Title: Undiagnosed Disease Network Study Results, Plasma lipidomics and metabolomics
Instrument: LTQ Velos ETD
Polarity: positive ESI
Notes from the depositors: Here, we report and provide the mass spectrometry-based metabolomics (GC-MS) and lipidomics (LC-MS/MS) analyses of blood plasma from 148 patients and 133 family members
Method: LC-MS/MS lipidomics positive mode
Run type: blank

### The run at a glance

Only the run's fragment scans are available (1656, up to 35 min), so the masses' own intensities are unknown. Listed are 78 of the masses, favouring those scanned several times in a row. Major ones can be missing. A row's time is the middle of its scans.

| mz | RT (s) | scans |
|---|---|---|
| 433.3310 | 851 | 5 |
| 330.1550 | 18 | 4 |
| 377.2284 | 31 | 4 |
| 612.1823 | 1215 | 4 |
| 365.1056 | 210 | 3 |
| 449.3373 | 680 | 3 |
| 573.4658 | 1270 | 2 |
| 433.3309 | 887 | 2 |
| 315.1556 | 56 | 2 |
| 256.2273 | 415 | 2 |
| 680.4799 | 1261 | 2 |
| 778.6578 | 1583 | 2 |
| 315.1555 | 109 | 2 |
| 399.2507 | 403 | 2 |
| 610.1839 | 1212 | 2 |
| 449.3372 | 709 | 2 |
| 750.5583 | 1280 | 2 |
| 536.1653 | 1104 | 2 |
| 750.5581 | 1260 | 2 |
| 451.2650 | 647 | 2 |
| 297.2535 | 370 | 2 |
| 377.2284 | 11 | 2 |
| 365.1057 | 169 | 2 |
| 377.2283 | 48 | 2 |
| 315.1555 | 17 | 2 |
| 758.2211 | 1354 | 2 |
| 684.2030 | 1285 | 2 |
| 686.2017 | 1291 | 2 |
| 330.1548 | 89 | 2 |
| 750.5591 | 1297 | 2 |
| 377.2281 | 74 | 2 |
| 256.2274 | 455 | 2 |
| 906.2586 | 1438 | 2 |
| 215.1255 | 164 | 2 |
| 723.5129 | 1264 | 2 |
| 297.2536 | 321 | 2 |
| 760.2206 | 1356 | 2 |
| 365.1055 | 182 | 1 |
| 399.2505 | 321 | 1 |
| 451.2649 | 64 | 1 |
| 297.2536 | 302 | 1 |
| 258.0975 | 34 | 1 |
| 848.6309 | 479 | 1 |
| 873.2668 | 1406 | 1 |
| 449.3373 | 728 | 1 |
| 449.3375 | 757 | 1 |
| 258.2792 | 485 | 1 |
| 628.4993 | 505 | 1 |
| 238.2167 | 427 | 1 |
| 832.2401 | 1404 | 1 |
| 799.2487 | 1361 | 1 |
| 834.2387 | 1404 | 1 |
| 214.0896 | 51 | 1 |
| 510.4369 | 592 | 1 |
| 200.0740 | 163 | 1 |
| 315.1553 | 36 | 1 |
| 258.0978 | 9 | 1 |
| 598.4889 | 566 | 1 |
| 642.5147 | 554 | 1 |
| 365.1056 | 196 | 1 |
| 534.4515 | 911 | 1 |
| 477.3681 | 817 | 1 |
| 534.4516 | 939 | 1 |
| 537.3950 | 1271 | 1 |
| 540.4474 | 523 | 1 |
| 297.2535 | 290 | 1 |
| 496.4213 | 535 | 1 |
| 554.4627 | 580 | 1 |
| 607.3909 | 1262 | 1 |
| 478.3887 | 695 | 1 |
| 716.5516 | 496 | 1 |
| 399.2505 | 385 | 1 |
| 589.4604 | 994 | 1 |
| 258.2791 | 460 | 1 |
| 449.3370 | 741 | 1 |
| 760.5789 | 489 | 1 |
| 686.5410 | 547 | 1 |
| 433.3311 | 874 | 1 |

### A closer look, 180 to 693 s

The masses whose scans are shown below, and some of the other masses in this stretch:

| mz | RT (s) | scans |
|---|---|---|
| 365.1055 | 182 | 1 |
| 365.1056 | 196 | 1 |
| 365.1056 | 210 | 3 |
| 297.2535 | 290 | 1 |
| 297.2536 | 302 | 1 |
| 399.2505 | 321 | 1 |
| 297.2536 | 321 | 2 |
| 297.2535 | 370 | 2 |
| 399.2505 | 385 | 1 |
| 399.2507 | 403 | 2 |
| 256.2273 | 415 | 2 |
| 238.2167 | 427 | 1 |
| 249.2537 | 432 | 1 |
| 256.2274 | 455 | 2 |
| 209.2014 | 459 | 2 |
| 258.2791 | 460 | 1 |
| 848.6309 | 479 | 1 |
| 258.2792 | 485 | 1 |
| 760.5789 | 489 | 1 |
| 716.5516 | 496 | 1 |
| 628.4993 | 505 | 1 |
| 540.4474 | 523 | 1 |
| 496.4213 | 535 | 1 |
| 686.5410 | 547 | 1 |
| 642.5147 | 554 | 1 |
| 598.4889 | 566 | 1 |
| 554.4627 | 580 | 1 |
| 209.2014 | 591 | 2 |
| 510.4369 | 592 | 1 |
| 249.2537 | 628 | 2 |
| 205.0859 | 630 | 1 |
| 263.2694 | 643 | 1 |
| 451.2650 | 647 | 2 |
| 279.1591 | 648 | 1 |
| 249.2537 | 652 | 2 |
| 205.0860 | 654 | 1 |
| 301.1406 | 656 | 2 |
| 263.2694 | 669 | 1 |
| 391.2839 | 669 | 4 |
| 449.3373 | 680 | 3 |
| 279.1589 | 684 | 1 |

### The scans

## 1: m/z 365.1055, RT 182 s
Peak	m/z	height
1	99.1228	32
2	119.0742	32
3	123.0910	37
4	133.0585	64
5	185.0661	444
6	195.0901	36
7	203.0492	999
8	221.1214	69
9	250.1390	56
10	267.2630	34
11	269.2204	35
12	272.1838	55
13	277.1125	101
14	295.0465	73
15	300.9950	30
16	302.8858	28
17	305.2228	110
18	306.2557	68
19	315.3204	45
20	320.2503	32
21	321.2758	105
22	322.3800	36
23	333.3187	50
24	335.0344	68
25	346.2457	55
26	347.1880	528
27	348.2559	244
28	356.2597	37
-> Tentative composition C12H22NaO11+. Some main peaks are unassigned, so the spectrum may be mixed.

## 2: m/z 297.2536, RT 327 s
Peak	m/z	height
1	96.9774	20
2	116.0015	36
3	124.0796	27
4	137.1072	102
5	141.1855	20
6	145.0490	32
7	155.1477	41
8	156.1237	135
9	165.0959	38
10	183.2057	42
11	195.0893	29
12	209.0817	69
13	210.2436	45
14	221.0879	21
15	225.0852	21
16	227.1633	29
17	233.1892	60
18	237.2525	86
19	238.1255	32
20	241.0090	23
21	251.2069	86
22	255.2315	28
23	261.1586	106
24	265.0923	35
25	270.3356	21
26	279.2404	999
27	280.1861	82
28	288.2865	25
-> Likely formula C17H32N2O2 ([M+H]+, ion C17H33N2O2+).

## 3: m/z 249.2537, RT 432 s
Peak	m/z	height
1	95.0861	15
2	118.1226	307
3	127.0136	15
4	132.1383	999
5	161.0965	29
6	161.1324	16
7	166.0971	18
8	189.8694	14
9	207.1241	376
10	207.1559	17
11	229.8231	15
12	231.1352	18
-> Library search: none. No formula scored well. Low-mass fragments fit 132.1383 C7H18NO+, 118.1226 C6H16NO+.

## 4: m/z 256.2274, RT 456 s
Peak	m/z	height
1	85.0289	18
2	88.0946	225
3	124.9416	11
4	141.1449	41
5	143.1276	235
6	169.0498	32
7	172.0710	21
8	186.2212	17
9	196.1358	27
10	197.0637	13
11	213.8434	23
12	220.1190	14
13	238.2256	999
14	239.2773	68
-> Tentative composition C15H30NO2+. This scan alone may not settle the call. Some main peaks are unassigned, so the spectrum may be mixed.

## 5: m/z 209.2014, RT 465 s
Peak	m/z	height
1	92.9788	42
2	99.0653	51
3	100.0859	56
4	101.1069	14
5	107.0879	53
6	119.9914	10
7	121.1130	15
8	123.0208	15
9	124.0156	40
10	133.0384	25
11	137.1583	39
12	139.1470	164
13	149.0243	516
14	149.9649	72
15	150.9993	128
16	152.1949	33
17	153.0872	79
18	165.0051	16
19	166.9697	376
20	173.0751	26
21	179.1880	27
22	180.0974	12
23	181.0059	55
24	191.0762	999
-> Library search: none. No formula scored well. Low-mass fragments fit 139.1470 C10H19+.

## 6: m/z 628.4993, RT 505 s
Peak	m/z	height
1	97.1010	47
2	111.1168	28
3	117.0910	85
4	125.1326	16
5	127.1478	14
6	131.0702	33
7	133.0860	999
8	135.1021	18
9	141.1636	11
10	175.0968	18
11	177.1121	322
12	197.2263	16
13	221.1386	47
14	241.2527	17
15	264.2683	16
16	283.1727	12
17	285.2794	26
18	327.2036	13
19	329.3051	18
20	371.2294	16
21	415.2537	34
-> [M+NH4]+ of C32H66O10; a weak lead is CCCCCCCCCCCCCCOCCOCCOCCOCCOCCOCCOCCOCCOCCO or something close to it. Class: Organooxygen compounds.
Assigned peaks:
  221.1386: C10H21O5+
  177.1121: C8H17O4+
  133.0860: C6H13O3+
  117.0910: C6H13O2+
  97.1010: C7H13+

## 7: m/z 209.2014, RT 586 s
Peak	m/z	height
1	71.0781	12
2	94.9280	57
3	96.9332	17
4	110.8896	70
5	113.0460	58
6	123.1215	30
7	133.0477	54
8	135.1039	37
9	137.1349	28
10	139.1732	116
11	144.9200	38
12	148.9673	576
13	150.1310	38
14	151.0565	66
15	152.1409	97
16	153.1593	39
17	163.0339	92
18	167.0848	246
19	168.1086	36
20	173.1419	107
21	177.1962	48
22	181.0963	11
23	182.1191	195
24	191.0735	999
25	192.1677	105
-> Tentative composition C13H25N2+. This scan alone may not settle the call. Some main peaks are unassigned, so the spectrum may be mixed.

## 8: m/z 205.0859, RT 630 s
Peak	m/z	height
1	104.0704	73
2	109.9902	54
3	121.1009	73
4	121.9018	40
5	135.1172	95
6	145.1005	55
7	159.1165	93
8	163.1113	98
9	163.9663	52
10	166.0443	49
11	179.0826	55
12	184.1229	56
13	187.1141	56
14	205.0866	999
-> Tentative composition C12H13O3+. This scan alone may not settle the call.

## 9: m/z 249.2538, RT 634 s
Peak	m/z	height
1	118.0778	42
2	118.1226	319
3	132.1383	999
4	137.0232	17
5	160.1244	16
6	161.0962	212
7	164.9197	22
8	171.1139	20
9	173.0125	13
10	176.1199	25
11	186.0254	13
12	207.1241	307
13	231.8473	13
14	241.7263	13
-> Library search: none. No formula scored well. Low-mass fragments fit 132.1383 C7H18NO+, 118.1226 C6H16NO+.

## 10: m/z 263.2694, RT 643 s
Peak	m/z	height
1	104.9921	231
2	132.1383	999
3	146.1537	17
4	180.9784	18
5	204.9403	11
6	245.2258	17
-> Tentative composition C14H35N2O2+. This scan alone may not settle the call.
Assigned peaks:
  132.1383: C7H18NO+

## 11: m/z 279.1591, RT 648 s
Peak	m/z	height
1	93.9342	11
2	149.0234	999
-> Likely formula C16H22O4 ([M+H]+, ion C16H23O4+). Class: Benzene and substituted derivatives.
Assigned peaks:
  149.0234: C8H5O3+
Ranked candidates for C16H22O4 [M+H]+:
  26% Diisobutyl phthalate, CC(C)COC(=O)c1ccccc1C(=O)OCC(C)C
  6% Octyl hydrogen phthalate, CCCCCCCCOC(=O)c1ccccc1C(=O)O
  6% Dibutyl phthalate, CCCCOC(=O)c1ccccc1C(=O)OCCCC
  62% something else

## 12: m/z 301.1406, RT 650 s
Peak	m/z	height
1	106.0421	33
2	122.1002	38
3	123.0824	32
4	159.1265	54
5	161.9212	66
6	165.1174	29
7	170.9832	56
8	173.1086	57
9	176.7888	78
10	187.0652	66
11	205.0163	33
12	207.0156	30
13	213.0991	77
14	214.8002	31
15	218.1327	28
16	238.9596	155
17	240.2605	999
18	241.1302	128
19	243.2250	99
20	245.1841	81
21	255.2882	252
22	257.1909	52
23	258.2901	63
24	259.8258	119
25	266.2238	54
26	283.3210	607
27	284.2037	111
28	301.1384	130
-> Tentative composition C16H22NaO4+. This scan alone may not settle the call. Some main peaks are unassigned, so the spectrum may be mixed.

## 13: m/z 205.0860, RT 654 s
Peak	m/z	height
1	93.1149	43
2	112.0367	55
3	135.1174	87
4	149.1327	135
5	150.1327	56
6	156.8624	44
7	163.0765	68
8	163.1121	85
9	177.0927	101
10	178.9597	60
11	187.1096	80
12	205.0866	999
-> Tentative composition C12H13O3+. This scan alone may not settle the call.

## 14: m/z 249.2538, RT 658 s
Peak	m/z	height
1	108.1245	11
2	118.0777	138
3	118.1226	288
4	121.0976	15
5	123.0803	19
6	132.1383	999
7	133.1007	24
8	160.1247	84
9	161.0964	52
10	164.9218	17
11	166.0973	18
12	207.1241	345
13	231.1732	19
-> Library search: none. No formula scored well. Low-mass fragments fit 132.1383 C7H18NO+, 118.1226 C6H16NO+.

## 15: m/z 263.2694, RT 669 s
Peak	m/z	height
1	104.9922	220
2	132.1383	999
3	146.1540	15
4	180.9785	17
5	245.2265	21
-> Tentative composition C14H35N2O2+.
Assigned peaks:
  132.1383: C7H18NO+

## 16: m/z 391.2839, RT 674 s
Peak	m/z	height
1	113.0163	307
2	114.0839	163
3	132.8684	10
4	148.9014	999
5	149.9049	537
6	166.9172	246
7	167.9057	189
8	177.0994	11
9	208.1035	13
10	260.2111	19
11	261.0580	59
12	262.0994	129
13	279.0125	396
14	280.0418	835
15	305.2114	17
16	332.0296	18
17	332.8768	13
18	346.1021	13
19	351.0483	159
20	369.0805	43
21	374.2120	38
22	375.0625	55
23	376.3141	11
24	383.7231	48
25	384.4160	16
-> Tentative composition C24H39O4+. This scan alone may not settle the call. Some main peaks are unassigned, so the spectrum may be mixed.

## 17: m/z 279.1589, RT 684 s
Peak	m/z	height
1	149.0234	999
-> Likely formula C16H22O4 ([M+H]+, ion C16H23O4+). Class: Benzene and substituted derivatives. This scan alone may not settle the call.
Assigned peaks:
  149.0234: C8H5O3+

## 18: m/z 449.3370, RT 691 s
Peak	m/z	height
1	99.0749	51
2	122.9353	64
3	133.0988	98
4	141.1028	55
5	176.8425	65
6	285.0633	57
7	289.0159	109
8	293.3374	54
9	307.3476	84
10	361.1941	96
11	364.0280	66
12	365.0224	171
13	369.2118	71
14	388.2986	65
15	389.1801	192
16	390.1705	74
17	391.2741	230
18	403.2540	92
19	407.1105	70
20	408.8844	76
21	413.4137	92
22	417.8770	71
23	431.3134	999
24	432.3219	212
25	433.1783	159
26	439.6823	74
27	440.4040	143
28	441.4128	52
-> Tentative composition C26H45N2O4+. This scan alone may not settle the call. Some main peaks are unassigned, so the spectrum may be mixed.

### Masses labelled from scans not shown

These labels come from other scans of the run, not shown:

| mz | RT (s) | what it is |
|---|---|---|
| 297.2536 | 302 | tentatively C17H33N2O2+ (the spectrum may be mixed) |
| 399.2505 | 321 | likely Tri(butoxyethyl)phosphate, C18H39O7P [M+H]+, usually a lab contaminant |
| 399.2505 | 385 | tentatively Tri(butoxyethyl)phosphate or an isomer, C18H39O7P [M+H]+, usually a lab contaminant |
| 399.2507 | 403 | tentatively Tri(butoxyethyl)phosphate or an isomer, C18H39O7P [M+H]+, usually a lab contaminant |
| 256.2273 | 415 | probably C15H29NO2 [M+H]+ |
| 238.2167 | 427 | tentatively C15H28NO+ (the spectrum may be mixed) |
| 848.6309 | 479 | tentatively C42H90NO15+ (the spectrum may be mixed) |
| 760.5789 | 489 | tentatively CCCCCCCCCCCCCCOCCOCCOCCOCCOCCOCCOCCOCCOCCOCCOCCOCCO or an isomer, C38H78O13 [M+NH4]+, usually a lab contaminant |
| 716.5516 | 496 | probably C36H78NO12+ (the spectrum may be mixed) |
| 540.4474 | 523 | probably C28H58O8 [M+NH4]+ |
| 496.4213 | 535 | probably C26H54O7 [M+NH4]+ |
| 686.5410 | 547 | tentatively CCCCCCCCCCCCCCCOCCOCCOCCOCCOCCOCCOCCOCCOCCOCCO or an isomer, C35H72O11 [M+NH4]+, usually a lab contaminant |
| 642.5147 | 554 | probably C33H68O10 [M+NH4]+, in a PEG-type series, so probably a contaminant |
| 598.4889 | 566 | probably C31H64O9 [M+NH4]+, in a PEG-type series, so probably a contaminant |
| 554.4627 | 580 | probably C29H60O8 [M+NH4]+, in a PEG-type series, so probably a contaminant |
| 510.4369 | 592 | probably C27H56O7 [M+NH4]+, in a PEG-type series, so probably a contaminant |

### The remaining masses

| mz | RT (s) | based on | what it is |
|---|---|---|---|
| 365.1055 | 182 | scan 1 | tentatively C12H22NaO11+ (the spectrum may be mixed) |
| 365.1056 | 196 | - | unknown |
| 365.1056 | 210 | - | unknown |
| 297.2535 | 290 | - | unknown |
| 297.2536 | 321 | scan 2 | probably C17H32N2O2 [M+H]+ |
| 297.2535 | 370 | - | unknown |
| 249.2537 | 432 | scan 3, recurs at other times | unknown (perhaps background, or a peak's tail) |
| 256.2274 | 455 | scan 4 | tentatively C15H30NO2+ (the spectrum may be mixed) |
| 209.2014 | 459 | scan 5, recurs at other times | unknown (perhaps background, or a peak's tail) |
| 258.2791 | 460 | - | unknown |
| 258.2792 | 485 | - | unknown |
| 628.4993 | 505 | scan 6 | tentatively CCCCCCCCCCCCCCOCCOCCOCCOCCOCCOCCOCCOCCOCCO or an isomer, C32H66O10 [M+NH4]+, usually a lab contaminant |
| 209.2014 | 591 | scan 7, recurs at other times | tentatively C13H25N2+ (the spectrum may be mixed) (perhaps background, or a peak's tail) |
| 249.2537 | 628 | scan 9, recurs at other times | unknown (perhaps background, or a peak's tail) |
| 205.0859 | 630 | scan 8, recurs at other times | tentatively C12H13O3+ (perhaps background, or a peak's tail) |
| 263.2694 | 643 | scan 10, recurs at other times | tentatively C14H35N2O2+ (perhaps background, or a peak's tail) |
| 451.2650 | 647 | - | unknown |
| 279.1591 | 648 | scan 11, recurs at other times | probably C16H22O4 [M+H]+ (perhaps background, or a peak's tail) |
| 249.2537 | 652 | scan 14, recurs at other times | unknown (perhaps background, or a peak's tail) |
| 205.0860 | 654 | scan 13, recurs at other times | tentatively C12H13O3+ (perhaps background, or a peak's tail) |
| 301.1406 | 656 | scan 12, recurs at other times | tentatively C16H22NaO4+ (the spectrum may be mixed) (perhaps background, or a peak's tail) |
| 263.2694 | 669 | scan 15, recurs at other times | tentatively C14H35N2O2+ (perhaps background, or a peak's tail) |
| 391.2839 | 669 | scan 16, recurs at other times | tentatively C24H39O4+ (the spectrum may be mixed) (perhaps background, or a peak's tail) |
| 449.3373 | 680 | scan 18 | tentatively C26H45N2O4+ (the spectrum may be mixed) |
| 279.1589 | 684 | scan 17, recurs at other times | probably C16H22O4 [M+H]+ (perhaps background, or a peak's tail) |